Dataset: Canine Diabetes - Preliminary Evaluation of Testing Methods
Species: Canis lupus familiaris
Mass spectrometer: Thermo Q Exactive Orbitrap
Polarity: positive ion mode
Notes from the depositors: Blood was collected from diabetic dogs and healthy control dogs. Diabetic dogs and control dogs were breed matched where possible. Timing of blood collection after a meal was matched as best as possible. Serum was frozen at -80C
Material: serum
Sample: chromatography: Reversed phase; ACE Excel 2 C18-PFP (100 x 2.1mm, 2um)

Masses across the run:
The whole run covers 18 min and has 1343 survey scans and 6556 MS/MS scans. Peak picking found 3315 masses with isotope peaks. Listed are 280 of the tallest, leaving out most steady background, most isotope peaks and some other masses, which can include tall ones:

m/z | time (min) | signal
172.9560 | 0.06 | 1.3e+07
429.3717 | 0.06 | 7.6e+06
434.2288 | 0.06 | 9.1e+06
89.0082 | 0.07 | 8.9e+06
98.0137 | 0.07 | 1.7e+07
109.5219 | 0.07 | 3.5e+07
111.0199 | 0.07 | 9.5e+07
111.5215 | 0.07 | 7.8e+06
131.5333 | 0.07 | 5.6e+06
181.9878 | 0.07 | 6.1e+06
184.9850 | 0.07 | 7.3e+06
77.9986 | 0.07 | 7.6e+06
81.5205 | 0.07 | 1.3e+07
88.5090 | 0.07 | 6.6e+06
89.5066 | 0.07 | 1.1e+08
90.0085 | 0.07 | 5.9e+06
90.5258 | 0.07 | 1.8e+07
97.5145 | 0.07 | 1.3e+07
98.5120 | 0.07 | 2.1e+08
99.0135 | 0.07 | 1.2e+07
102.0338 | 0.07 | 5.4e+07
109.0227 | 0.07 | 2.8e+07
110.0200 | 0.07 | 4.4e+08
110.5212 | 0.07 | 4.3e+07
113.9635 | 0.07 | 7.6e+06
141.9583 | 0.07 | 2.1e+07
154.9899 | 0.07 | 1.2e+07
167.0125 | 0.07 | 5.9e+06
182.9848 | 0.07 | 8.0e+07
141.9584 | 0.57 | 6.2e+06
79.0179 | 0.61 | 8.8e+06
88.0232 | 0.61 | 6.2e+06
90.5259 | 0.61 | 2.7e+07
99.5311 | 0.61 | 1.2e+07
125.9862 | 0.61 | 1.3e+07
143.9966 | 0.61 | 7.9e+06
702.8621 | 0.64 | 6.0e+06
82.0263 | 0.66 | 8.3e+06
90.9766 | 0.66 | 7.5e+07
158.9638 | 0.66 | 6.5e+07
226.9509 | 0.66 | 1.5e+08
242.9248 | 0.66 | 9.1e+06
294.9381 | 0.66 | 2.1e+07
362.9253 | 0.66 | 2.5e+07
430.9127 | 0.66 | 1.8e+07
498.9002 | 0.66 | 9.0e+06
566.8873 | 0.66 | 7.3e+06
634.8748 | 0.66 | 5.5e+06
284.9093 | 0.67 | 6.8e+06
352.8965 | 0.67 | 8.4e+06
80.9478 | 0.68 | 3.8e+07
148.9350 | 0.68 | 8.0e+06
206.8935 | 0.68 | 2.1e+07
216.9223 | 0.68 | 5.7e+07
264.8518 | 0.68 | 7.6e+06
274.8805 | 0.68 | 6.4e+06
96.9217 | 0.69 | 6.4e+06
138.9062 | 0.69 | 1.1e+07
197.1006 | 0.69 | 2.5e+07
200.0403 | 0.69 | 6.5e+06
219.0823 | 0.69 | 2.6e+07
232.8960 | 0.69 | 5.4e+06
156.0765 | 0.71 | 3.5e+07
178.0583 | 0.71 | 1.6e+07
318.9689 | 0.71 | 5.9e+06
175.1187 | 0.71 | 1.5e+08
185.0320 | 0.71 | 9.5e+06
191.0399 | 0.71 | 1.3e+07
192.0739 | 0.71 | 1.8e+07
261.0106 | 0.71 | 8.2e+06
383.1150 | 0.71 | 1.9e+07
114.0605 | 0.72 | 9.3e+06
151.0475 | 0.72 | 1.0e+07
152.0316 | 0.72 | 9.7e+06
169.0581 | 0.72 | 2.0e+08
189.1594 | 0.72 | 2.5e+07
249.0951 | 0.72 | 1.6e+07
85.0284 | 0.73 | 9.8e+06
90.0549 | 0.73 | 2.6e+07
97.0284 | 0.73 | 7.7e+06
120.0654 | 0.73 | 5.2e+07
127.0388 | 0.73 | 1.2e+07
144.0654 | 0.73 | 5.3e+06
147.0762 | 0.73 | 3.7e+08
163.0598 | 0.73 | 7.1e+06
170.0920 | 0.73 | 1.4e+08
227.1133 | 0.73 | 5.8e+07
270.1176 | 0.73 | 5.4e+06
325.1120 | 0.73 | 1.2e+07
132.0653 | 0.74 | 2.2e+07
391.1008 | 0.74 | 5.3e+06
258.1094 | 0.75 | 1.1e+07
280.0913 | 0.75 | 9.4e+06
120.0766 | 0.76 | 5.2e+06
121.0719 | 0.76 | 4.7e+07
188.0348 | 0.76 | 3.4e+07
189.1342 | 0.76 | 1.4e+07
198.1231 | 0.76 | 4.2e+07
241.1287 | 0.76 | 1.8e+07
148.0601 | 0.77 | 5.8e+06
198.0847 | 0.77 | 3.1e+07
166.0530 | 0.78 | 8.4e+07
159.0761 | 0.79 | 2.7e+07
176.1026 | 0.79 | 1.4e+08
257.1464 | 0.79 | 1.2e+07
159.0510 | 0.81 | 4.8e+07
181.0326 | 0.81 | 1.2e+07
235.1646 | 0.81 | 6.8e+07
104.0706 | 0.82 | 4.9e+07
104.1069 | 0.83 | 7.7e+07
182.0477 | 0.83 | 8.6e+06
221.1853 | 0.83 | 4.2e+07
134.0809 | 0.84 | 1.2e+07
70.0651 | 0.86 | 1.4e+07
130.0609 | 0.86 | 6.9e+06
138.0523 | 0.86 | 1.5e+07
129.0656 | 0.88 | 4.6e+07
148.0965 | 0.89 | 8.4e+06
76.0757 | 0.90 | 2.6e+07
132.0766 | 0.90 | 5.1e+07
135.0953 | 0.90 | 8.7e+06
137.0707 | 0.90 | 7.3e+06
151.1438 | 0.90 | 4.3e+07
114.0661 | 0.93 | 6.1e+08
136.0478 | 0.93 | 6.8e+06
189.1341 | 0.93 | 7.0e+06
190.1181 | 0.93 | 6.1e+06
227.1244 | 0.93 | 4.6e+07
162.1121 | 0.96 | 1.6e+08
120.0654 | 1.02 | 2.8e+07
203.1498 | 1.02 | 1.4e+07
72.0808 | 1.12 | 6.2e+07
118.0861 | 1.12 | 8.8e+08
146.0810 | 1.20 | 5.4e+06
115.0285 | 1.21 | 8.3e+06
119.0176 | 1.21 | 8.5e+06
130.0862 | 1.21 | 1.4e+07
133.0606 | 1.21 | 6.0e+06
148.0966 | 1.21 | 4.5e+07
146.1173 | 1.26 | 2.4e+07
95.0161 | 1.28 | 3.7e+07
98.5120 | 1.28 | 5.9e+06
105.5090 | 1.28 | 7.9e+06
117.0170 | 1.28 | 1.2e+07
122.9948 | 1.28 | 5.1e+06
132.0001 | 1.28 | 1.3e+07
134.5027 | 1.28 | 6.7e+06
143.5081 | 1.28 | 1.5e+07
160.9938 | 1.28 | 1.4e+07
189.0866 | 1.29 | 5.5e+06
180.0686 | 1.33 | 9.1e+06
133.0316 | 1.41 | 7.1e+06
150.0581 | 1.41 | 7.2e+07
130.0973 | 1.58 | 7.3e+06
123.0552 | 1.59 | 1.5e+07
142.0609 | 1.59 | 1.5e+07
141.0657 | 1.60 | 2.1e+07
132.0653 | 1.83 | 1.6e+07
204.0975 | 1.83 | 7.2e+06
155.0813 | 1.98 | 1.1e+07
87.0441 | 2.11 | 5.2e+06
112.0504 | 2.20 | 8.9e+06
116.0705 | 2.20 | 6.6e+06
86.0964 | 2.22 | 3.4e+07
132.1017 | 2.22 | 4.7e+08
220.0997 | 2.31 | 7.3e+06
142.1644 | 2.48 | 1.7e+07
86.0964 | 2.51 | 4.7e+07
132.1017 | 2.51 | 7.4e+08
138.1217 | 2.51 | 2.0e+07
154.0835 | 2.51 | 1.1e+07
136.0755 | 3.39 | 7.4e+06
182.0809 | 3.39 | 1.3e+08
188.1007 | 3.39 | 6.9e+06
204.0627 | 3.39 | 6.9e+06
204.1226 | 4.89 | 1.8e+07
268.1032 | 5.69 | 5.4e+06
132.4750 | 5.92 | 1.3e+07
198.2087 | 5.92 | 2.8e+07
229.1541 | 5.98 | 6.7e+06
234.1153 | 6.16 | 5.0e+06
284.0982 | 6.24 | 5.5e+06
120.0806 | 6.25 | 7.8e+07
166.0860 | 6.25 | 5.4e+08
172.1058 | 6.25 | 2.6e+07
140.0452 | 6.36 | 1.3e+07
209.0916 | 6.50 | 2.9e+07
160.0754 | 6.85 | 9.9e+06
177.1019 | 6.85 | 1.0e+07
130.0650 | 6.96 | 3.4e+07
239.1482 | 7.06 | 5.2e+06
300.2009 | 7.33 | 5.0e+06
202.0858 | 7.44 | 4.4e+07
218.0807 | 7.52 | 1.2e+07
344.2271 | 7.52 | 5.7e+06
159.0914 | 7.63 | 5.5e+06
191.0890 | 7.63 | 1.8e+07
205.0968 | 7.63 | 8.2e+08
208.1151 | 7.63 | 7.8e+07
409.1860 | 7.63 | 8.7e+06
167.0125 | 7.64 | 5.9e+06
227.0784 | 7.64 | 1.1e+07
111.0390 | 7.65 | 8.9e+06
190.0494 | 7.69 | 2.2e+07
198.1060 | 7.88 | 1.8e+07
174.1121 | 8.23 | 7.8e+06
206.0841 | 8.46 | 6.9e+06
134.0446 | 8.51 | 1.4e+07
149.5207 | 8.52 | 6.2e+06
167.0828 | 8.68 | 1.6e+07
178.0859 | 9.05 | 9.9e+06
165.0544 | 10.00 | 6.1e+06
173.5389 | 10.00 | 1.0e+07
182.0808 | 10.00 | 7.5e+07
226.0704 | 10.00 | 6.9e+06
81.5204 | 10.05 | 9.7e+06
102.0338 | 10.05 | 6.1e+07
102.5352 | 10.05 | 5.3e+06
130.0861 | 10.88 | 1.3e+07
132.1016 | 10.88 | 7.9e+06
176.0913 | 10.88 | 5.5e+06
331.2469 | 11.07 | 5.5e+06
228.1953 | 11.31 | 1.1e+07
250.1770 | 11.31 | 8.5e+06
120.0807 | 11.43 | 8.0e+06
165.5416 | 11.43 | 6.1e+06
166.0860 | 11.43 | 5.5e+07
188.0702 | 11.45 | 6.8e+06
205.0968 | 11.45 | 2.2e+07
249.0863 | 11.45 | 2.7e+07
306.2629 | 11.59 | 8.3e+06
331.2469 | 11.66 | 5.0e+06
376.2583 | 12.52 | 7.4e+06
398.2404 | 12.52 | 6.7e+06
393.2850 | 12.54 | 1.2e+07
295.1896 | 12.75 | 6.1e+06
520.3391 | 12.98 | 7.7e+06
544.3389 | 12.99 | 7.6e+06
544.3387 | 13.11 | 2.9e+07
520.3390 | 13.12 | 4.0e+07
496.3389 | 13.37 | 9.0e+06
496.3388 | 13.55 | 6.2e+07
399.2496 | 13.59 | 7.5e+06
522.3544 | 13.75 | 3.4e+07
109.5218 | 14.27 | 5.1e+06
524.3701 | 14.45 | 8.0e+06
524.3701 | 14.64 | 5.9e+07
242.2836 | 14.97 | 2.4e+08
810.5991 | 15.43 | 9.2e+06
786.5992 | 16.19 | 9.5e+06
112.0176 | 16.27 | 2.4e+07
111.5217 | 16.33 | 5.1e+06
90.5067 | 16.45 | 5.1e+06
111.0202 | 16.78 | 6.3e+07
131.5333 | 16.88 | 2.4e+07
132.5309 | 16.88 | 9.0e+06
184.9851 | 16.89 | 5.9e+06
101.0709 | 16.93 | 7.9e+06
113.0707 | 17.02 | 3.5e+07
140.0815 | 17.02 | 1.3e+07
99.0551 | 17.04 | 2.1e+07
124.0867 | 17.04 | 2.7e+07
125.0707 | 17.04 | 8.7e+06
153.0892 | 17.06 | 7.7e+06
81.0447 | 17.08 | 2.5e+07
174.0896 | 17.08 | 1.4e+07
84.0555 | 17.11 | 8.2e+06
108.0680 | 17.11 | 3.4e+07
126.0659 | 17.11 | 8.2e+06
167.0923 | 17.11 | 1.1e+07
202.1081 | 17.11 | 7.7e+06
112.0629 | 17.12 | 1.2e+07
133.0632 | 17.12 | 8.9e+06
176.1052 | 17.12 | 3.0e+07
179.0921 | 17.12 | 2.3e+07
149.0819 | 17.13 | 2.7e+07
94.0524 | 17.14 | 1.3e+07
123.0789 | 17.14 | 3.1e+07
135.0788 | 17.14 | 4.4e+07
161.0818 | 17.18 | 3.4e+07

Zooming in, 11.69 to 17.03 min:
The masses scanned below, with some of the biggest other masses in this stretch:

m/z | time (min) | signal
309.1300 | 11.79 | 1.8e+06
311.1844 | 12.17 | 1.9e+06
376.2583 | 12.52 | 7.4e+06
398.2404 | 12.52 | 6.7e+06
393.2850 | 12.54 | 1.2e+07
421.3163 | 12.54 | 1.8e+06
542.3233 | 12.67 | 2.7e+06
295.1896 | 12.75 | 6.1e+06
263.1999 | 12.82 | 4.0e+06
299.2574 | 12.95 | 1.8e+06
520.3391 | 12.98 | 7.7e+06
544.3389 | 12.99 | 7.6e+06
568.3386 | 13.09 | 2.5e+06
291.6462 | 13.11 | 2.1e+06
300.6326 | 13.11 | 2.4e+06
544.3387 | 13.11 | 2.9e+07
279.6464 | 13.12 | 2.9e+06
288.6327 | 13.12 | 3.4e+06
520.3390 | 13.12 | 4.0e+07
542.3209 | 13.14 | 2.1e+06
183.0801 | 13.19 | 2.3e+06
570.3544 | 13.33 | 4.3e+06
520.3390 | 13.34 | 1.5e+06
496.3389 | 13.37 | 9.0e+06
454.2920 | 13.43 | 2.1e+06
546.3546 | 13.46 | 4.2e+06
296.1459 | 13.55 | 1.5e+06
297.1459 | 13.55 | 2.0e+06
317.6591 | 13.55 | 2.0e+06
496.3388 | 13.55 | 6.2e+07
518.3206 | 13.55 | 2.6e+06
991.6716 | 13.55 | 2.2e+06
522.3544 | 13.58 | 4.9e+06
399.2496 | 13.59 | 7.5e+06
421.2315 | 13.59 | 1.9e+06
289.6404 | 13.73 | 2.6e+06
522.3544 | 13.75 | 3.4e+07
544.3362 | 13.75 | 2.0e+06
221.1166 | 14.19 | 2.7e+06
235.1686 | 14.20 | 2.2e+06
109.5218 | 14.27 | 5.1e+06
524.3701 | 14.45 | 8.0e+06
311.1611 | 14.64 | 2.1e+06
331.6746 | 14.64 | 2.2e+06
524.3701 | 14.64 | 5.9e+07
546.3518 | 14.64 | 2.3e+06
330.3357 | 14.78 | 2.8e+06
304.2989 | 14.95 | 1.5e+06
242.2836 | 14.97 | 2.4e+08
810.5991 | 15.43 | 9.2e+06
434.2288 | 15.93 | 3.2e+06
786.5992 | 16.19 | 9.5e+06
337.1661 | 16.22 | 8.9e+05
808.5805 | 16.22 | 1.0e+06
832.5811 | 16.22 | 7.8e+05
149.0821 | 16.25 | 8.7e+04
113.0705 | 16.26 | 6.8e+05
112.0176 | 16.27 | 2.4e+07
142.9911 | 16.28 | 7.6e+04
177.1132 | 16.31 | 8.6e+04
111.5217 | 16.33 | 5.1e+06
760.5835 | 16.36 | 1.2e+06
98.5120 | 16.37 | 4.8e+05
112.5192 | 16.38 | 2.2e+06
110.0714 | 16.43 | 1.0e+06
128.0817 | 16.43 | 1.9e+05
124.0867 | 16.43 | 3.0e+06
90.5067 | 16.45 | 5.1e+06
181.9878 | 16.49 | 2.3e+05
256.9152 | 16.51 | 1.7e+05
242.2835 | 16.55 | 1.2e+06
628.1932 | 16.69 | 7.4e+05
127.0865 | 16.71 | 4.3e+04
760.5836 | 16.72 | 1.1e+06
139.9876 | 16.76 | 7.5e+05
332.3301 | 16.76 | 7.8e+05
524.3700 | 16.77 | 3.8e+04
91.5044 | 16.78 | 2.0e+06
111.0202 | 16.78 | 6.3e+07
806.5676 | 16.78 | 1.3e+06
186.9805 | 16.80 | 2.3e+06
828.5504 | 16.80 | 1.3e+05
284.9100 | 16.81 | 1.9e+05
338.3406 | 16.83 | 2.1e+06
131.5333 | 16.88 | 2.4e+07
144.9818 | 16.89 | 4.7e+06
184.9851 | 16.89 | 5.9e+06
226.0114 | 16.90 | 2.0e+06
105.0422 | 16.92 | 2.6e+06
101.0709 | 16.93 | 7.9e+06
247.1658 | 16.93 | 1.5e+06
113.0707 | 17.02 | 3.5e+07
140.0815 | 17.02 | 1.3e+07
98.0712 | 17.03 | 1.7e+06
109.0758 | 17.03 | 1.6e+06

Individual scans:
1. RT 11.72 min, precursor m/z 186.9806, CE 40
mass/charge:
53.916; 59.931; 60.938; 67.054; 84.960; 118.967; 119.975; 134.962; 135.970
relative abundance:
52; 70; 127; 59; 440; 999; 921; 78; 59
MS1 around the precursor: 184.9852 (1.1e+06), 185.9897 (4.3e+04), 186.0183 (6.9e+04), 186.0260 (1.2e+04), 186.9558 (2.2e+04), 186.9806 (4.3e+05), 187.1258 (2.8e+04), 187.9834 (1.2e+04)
Reads as inorganic or metal-containing ion. (p = 0.80)

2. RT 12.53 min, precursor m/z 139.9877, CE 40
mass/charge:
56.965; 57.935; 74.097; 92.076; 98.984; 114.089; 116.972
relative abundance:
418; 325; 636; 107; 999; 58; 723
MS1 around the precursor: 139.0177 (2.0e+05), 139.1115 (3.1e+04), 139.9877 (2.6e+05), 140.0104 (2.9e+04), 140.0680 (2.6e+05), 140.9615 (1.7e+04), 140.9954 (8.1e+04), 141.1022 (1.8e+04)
Reads as inorganic or metal-containing ion. (p = 0.80) The spectrum may be mixed.

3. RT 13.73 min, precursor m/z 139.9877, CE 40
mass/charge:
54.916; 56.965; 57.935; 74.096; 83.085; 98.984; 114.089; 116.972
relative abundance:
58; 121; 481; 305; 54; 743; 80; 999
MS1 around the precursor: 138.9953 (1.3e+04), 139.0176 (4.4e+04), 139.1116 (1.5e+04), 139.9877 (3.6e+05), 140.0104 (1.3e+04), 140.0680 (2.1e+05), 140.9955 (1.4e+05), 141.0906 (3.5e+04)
Reads as inorganic or metal-containing ion. (p = 0.80)

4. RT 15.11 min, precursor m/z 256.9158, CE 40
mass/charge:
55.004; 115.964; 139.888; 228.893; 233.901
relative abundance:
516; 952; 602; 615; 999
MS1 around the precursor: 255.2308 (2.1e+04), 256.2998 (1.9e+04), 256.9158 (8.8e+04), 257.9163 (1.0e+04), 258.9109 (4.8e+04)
Reads as inorganic or metal-containing ion. (p = 0.65)

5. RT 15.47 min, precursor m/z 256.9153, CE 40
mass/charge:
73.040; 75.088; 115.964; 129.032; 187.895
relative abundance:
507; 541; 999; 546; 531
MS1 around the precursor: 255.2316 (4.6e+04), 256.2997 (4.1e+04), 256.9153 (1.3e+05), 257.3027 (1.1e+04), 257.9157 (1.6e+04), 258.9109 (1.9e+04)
Reads as inorganic or metal-containing ion. This scan alone may not settle the call. (p = 0.78)

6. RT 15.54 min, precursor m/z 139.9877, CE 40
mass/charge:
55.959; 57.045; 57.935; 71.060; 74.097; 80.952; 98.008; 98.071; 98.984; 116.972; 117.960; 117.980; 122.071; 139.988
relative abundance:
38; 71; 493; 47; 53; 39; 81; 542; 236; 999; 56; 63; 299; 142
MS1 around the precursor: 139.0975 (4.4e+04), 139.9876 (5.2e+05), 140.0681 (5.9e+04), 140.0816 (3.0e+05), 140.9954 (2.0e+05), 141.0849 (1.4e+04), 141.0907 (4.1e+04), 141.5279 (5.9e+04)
Reads as inorganic or metal-containing ion. This scan alone may not settle the call. (p = 0.78)

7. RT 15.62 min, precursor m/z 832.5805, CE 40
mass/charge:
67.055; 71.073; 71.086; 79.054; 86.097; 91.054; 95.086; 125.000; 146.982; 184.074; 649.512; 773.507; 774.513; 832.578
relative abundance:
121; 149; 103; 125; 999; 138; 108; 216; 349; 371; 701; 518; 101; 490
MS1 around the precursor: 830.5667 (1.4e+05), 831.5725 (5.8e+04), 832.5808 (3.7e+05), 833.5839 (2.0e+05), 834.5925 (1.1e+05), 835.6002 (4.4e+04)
Ion formula probably C46H84NNaO8P+. (p = 0.57).
Peak assignments: 67.055 C5H7+; 71.086 C5H11+; 79.054 C6H7+; 86.097 C5H12N+; 91.054 C7H7+; 95.086 C7H11+; 146.982 C2H5NaO4P+; 773.507 C43H75NaO8P+ (C3H9N lost); 832.578 C46H84NNaO8P+ (precursor)

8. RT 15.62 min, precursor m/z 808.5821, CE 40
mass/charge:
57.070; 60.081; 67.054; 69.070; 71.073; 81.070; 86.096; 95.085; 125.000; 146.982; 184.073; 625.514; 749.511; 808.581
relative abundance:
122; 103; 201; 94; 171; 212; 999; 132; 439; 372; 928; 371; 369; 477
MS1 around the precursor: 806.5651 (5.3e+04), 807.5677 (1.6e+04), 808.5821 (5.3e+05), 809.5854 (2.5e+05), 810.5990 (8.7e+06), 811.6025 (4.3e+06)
Ion formula probably C44H84NNaO8P+. (p = 0.52).
Peak assignments: 57.070 C4H9+; 60.081 C3H10N+; 67.054 C5H7+; 69.070 C5H9+; 81.070 C6H9+; 86.096 C5H12N+; 95.085 C7H11+; 146.982 C2H5NaO4P+; 749.511 C41H75NaO8P+ (C3H9N lost); 808.581 C44H84NNaO8P+ (precursor)

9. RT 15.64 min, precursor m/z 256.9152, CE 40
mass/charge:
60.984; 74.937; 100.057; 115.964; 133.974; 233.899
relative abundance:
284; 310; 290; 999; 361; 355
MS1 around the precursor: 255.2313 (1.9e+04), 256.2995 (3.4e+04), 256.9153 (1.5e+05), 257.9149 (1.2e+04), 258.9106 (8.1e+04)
Reads as inorganic or metal-containing ion. (p = 0.80)

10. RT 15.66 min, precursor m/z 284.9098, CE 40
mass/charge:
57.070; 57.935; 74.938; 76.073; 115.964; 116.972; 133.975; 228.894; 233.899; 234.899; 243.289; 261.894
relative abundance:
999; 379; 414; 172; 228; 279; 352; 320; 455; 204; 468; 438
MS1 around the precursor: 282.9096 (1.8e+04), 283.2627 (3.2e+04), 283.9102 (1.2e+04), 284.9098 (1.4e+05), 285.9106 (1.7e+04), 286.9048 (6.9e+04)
Reads as inorganic or metal-containing ion. (p = 0.80)

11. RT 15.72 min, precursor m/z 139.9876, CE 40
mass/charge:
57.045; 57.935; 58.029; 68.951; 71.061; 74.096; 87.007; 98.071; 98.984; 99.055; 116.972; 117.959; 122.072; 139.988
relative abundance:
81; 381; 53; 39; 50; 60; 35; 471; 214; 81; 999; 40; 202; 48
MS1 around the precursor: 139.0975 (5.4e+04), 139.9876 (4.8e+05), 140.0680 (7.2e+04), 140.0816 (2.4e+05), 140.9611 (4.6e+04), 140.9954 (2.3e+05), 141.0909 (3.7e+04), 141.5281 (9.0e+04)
Reads as inorganic or metal-containing ion. (p = 0.80)

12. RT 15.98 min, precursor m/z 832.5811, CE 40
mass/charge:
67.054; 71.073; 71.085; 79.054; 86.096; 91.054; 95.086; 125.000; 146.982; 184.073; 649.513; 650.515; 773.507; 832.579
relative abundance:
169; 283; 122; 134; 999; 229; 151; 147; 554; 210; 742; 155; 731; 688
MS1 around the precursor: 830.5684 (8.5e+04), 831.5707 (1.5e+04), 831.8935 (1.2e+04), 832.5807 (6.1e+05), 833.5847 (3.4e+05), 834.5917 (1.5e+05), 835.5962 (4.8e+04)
Likely formula C46H84NO8P ([M+Na]+, ion C46H84NNaO8P+). (p = 0.70).
Peak assignments: 67.054 C5H7+; 71.085 C5H11+; 79.054 C6H7+; 86.096 C5H12N+; 91.054 C7H7+; 95.086 C7H11+; 146.982 C2H5NaO4P+; 773.507 C43H75NaO8P+ (C3H9N lost); 832.579 C46H84NNaO8P+ (precursor)

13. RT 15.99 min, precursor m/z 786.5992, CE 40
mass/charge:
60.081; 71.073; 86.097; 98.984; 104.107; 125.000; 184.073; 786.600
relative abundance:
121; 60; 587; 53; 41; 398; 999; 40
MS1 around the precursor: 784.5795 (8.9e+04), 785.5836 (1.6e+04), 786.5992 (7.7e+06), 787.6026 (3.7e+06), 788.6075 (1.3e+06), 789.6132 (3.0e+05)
Level 3: PC 36:2 | C44H84NO8P | [M+H]+.
Peak assignments: 60.081 C3H10N+; 86.097 C5H12N+; 98.984 H4O4P+; 104.107 C5H14NO+; 125.000 C2H6O4P+; 184.073 C5H15NO4P+; 786.600 C44H85NO8P+ (precursor)

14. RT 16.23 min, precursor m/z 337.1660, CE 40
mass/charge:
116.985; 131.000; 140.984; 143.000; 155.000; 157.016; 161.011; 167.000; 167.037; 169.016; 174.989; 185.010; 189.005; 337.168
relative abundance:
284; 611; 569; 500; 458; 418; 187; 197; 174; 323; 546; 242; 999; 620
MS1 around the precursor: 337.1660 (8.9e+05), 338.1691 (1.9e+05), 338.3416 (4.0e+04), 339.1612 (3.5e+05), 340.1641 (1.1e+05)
Reads as metal adduct ion. (p = 0.88)

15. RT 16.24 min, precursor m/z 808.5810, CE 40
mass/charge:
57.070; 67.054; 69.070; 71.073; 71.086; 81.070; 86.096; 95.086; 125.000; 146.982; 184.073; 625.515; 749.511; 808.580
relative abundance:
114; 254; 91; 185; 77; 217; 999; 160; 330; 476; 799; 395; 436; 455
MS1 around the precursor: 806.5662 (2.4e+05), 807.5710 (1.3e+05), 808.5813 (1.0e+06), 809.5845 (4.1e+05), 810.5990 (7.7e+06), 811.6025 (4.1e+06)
This mass peaks at the same time as that of scan 13, and the two masses fit one molecule, C44H84NO8P, as [M+H]+ there and [M+Na]+ here. So this ion is probably C44H84NNaO8P+.
Peak assignments: 57.070 C4H9+; 67.054 C5H7+; 69.070 C5H9+; 71.086 C5H11+; 81.070 C6H9+; 86.096 C5H12N+; 95.086 C7H11+; 146.982 C2H5NaO4P+; 749.511 C41H75NaO8P+ (C3H9N lost); 808.580 C44H84NNaO8P+ (precursor)

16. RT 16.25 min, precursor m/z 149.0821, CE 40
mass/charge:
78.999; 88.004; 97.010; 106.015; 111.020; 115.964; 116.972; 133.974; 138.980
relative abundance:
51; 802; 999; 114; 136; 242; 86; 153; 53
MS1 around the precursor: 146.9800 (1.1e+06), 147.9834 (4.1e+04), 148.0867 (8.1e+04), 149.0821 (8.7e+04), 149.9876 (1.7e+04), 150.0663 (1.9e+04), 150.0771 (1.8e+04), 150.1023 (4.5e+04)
The ion is C7H9N4+. This scan alone may not settle the call. Some main peaks are unassigned, so the spectrum may be mixed.

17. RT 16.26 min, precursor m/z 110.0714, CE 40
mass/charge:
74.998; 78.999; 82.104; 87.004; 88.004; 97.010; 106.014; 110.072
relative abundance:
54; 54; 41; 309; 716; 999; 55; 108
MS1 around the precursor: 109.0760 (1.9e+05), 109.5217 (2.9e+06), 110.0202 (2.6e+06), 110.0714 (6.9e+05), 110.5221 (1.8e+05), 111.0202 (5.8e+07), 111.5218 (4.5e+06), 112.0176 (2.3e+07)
Likely formula C5H7N3 ([M+H]+, ion C5H8N3+). Some main peaks are unassigned, so the spectrum may be mixed. The spectrum may be mixed.

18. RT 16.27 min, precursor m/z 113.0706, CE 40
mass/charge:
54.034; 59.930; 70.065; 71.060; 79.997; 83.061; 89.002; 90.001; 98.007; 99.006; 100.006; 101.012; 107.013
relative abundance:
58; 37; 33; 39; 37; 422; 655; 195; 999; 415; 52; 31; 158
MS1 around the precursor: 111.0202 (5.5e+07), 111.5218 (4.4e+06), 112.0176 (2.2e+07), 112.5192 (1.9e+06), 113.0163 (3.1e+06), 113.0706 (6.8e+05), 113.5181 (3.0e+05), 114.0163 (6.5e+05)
Ion formula probably C5H9N2O+. The call may need more than this one scan. Some main peaks are unassigned, so the spectrum may be mixed. The spectrum may be mixed.

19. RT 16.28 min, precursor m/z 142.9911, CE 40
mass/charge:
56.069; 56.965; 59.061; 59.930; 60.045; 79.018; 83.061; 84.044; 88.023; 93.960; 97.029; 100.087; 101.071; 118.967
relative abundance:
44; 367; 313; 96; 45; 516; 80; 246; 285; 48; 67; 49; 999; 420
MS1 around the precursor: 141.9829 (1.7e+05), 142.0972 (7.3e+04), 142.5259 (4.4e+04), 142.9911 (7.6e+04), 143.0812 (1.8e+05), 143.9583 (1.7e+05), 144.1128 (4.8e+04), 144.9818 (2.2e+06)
No confident match or formula. The spectrum may be mixed.

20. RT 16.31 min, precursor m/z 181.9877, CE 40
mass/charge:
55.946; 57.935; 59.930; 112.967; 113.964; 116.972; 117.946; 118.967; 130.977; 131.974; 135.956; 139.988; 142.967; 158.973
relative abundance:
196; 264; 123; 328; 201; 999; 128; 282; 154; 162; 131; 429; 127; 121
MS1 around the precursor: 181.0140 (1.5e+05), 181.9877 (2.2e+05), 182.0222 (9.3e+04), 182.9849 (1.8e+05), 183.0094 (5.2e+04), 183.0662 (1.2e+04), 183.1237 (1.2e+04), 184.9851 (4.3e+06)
Reads as inorganic or metal-containing ion. (p = 0.80)

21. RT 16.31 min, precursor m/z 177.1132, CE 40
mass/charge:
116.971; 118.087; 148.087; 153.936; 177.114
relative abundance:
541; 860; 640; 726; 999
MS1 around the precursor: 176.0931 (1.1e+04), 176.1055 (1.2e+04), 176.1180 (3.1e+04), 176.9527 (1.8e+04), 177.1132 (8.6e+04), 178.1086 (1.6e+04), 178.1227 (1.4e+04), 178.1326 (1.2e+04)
The ion is C9H13N4+. This scan alone may not settle the call.

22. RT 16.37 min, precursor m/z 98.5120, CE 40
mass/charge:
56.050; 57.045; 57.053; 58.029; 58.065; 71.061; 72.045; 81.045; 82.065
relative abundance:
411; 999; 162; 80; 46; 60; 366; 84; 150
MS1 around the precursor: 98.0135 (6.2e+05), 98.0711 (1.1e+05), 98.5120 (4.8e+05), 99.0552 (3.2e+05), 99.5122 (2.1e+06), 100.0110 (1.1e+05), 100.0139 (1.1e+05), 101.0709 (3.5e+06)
No confident match or formula. The spectrum may be mixed.

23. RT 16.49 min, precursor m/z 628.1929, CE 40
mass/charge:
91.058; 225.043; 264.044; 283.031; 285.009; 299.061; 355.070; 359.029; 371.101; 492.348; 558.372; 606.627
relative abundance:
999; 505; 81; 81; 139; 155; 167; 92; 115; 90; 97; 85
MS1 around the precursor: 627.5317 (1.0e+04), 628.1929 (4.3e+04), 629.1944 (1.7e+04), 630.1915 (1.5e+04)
Reads as siloxane background ion. (p = 0.95)

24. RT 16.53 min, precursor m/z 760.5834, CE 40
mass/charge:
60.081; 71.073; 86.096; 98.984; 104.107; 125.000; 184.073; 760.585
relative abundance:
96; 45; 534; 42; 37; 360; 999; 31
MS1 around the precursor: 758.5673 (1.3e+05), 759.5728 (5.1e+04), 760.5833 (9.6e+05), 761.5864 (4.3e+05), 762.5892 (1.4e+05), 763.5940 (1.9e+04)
PC 34:1, C42H82NO8P, [M+H]+; phosphatidylcholine by its class-specific fragments.
Peak assignments: 60.081 C3H10N+; 86.096 C5H12N+; 98.984 H4O4P+; 125.000 C2H6O4P+; 184.073 C5H15NO4P+; 760.585 C42H83NO8P+ (precursor)

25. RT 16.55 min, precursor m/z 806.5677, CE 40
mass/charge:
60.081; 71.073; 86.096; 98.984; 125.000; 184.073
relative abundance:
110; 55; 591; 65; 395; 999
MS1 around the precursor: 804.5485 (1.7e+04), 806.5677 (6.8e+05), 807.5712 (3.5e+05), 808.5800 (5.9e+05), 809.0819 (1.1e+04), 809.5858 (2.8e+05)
phosphatidylcholine; PC 38:6; C46H80NO8P; [M+H]+.
Peak assignments: 60.081 C3H10N+; 86.096 C5H12N+; 98.984 H4O4P+; 125.000 C2H6O4P+; 184.073 C5H15NO4P+

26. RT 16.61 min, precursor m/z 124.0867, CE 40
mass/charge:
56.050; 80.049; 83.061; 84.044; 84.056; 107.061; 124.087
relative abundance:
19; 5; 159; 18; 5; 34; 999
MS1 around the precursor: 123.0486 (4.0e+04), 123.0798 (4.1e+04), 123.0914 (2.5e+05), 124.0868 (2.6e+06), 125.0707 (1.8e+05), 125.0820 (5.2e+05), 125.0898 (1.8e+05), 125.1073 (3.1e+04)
The ion is C6H10N3+. (p = 1.00).
Peak assignments: 56.050 C3H6N+ (C3H4N2 lost); 83.061 C4H7N2+ (C2H3N lost); 107.061 C6H7N2+ (NH3 lost); 124.087 C6H10N3+ (precursor)

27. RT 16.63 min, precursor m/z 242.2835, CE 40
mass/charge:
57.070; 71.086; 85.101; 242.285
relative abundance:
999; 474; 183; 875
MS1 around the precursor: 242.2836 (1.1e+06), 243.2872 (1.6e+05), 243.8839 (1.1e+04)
The ion is C16H36N+. (p = 1.00).
Peak assignments: 57.070 C4H9+; 71.086 C5H11+; 85.101 C6H13+; 242.285 C16H36N+ (precursor)

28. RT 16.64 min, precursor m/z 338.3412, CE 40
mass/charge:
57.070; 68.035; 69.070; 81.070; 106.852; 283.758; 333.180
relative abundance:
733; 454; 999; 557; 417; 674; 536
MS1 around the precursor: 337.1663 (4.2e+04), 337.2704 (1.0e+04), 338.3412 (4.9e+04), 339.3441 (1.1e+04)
The ion is C22H44NO+. (p = 0.98).
Peak assignments: 57.070 C4H9+; 69.070 C5H9+; 81.070 C6H9+

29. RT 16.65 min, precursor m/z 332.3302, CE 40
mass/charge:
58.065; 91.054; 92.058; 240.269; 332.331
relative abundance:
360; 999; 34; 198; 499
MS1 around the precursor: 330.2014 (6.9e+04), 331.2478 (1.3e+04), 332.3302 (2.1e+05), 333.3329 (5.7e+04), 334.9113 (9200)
The ion is C23H42N+. (p = 1.00).
Peak assignments: 58.065 C3H8N+; 91.054 C7H7+; 240.269 C16H34N+ (C7H8 lost); 332.331 C23H42N+ (precursor)

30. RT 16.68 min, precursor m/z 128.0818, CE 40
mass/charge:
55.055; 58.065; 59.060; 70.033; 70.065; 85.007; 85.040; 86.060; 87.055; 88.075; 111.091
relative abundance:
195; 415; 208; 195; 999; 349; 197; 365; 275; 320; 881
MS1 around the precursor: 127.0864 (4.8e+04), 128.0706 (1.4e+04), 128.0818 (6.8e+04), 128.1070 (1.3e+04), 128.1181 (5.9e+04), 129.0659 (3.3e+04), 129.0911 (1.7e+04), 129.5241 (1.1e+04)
Ion formula probably C5H10N3O+. Another ion of the same compound would help confirm this. (p = 0.67) The spectrum may be mixed.
Peak assignments: 55.055 C4H7+ (CH3N3O lost); 58.065 C3H8N+ (C2H2N2O lost); 59.060 C2H7N2+ (C3H3NO lost); 70.065 C4H8N+ (CH2N2O lost); 85.040 C3H5N2O+ (C2H5N lost); 86.060 C4H8NO+ (CH2N2 lost); 87.055 C3H7N2O+ (C2H3N lost); 88.075 C4H10NO+ (CN2 lost)

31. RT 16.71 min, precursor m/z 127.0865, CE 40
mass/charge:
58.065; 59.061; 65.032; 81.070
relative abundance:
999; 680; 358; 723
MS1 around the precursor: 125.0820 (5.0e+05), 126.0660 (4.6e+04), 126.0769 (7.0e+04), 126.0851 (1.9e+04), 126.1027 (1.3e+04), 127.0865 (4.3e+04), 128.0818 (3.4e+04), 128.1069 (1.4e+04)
The ion is C6H11N2O+. (p = 0.97).
Peak assignments: 58.065 C3H8N+ (C3H3NO lost); 59.061 C2H7N2+ (C4H4O lost)

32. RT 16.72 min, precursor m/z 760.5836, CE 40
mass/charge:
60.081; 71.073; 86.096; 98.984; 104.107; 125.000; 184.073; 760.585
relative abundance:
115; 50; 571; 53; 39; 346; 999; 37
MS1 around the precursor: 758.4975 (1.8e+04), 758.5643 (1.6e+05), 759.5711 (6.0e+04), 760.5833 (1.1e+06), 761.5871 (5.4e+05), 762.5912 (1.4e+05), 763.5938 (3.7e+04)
phosphatidylcholine; PC 34:1; C42H82NO8P; [M+H]+.
Peak assignments: 60.081 C3H10N+; 86.096 C5H12N+; 98.984 H4O4P+; 125.000 C2H6O4P+; 184.073 C5H15NO4P+; 760.585 C42H83NO8P+ (precursor)

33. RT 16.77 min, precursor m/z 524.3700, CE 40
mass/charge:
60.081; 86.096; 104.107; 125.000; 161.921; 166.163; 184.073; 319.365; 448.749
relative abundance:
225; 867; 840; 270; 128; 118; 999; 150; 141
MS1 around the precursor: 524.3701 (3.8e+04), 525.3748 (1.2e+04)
Lipid: LPC 18:0 (C26H54NO7P, [M+H]+). Branching and the place of the chain on the backbone are not determined.
Peak assignments: 60.081 C3H10N+; 86.096 C5H12N+; 104.107 C5H14NO+; 125.000 C2H6O4P+; 184.073 C5H15NO4P+

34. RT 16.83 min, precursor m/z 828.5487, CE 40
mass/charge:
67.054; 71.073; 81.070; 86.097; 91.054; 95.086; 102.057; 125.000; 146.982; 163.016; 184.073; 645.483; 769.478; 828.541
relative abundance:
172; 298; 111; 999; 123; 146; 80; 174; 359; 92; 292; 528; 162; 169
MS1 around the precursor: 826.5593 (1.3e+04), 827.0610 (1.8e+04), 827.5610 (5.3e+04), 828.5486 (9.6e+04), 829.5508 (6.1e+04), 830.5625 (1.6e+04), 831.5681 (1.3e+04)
This mass peaks at the same time as that of scan 25, and the two masses fit one molecule, C46H80NO8P, as [M+H]+ there and [M+Na]+ here. The ion is then C46H80NNaO8P+.
Peak assignments: 67.054 C5H7+; 81.070 C6H9+; 86.097 C5H12N+; 91.054 C7H7+; 95.086 C7H11+; 146.982 C2H5NaO4P+; 769.478 C43H71NaO8P+ (C3H9N lost); 828.541 C46H80NNaO8P+ (precursor)

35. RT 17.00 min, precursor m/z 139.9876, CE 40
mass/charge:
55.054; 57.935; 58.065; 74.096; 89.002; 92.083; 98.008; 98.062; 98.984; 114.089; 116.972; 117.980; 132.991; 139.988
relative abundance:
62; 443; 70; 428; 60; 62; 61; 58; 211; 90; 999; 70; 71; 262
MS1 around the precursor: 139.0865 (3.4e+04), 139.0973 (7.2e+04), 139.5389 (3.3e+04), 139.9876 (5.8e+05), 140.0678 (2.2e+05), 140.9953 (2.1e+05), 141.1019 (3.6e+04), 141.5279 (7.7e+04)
Reads as inorganic or metal-containing ion. (p = 0.80)

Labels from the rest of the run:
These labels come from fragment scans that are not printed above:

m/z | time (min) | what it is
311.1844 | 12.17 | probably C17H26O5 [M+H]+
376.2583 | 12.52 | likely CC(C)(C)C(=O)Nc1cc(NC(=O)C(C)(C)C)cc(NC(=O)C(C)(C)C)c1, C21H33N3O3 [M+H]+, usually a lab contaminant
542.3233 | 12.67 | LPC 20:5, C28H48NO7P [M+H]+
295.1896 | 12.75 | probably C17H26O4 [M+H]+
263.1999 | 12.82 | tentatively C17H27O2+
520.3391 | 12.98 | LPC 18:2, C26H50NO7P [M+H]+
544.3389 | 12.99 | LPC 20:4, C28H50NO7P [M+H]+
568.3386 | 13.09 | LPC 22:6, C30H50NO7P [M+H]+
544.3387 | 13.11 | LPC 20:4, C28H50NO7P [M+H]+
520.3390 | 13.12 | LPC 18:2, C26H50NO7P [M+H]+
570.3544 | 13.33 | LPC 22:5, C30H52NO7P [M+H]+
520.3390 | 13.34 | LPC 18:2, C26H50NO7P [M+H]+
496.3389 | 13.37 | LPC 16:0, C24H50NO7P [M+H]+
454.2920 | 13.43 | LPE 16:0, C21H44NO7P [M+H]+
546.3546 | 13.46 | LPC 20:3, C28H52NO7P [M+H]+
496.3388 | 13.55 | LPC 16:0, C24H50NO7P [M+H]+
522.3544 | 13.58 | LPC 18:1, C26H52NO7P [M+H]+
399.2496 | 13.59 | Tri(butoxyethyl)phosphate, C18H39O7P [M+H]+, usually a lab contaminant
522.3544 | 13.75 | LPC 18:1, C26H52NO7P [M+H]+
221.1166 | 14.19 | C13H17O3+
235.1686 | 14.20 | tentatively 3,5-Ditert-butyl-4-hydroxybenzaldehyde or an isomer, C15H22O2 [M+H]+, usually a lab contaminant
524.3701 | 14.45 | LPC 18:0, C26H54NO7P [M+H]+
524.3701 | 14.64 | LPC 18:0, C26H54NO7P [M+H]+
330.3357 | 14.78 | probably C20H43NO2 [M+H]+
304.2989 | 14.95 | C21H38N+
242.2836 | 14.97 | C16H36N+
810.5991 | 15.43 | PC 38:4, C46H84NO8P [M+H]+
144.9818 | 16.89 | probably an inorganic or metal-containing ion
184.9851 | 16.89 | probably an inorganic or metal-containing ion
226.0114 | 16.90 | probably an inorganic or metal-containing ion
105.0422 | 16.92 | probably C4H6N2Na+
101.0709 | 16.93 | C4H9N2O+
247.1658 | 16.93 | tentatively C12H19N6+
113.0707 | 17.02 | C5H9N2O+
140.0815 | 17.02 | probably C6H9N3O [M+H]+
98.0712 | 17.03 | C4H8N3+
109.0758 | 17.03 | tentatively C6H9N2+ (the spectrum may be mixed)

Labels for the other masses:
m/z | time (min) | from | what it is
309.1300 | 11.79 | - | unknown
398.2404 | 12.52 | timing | probably [M+Na]+ of the molecule that gives 376.2583 (C21H33N3O3), usually a lab contaminant
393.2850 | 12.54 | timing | probably [M+NH4]+ of the molecule that gives 376.2583 (C21H33N3O3), usually a lab contaminant
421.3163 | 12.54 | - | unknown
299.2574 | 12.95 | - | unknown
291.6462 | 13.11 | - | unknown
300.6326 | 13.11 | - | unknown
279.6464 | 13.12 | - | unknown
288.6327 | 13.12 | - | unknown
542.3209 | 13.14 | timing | probably [M+Na]+ of the molecule that gives 520.3390 (LPC 18:2)
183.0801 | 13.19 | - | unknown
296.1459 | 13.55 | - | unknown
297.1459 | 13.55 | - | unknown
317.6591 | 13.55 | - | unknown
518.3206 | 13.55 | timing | probably [M+Na]+ of the molecule that gives 496.3388 (LPC 16:0)
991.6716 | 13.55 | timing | probably [2M+H]+ of the molecule that gives 496.3388 (LPC 16:0)
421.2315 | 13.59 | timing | probably [M+Na]+ of the molecule that gives 399.2496 (Tri(butoxyethyl)phosphate), usually a lab contaminant
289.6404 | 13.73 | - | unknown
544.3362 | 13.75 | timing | probably [M+Na]+ of the molecule that gives 522.3544 (LPC 18:1)
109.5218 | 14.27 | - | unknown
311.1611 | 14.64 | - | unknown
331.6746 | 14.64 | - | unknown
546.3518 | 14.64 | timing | probably [M+Na]+ of the molecule that gives 524.3701 (LPC 18:0)
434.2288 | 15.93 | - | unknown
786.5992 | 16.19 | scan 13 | PC 36:2, C44H84NO8P [M+H]+
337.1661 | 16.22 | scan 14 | probably a metal adduct ion
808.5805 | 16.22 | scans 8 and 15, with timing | probably [M+Na]+ of the molecule that gives 786.5992 (PC 36:2)
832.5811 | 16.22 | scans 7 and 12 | probably C46H84NO8P [M+Na]+
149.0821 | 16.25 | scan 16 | probably C7H9N4+ (the spectrum may be mixed)
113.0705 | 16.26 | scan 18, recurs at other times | tentatively C5H9N2O+ (the spectrum may be mixed) (perhaps background, or a peak's tail)
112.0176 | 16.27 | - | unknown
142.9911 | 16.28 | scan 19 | unknown
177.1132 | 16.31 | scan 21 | probably C9H13N4+
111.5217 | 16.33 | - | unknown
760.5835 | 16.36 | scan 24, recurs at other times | PC 34:1, C42H82NO8P [M+H]+ (perhaps background, or a peak's tail)
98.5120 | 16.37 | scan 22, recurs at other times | unknown (perhaps background, or a peak's tail)
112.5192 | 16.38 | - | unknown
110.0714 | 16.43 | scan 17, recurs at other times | probably C5H7N3 [M+H]+ (the spectrum may be mixed) (perhaps background, or a peak's tail)
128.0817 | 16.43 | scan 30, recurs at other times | tentatively C5H10N3O+ (the spectrum may be mixed) (perhaps background, or a peak's tail)
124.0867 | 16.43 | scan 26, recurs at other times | C6H10N3+ (perhaps background, or a peak's tail)
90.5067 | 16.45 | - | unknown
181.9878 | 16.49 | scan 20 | probably an inorganic or metal-containing ion
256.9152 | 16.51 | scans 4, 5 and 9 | probably an inorganic or metal-containing ion
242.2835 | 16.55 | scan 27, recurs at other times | C16H36N+ (perhaps background, or a peak's tail)
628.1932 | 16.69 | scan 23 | probably a siloxane background ion
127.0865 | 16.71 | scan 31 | C6H11N2O+
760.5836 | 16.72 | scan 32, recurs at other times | PC 34:1, C42H82NO8P [M+H]+ (perhaps background, or a peak's tail)
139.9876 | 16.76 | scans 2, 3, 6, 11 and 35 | probably an inorganic or metal-containing ion
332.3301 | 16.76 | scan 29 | C23H42N+
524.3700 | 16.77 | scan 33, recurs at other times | LPC 18:0, C26H54NO7P [M+H]+ (perhaps background, or a peak's tail)
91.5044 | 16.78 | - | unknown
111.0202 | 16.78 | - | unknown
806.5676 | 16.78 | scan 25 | PC 38:6, C46H80NO8P [M+H]+
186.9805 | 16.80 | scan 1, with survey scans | probably an isotope peak of 184.9851
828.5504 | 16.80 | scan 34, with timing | probably [M+Na]+ of the molecule that gives 806.5676 (PC 38:6)
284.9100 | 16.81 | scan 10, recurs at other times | probably an inorganic or metal-containing ion (perhaps background, or a peak's tail)
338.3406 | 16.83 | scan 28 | C22H44NO+
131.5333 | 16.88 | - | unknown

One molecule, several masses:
- At 12.52 min, 3 masses probably come from one molecule, likely CC(C)(C)C(=O)Nc1cc(NC(=O)C(C)(C)C)cc(NC(=O)C(C)(C)C)c1 (C21H33N3O3), usually a lab contaminant: 376.2583 [M+H]+, 398.2404 [M+Na]+ and 393.2850 [M+NH4]+.
- At 13.12 min, 2 masses probably come from one molecule, LPC 18:2 (C26H50NO7P): 520.3390 [M+H]+ and 542.3209 [M+Na]+.
- At 13.55 min, 3 masses probably come from one molecule, LPC 16:0 (C24H50NO7P): 496.3388 [M+H]+, 518.3206 [M+Na]+ and 991.6716 [2M+H]+.
- At 13.59 min, 2 masses probably come from one molecule, Tri(butoxyethyl)phosphate (C18H39O7P), usually a lab contaminant: 399.2496 [M+H]+ and 421.2315 [M+Na]+.
- At 13.75 min, 2 masses probably come from one molecule, LPC 18:1 (C26H52NO7P): 522.3544 [M+H]+ and 544.3362 [M+Na]+.
- At 14.64 min, 2 masses probably come from one molecule, LPC 18:0 (C26H54NO7P): 524.3701 [M+H]+ and 546.3518 [M+Na]+.
- At 16.19 min, 2 masses probably come from one molecule, PC 36:2 (C44H84NO8P): 786.5992 [M+H]+ and 808.5805 [M+Na]+.
- At 16.78 min, 2 masses probably come from one molecule, PC 38:6 (C46H80NO8P): 806.5676 [M+H]+ and 828.5504 [M+Na]+.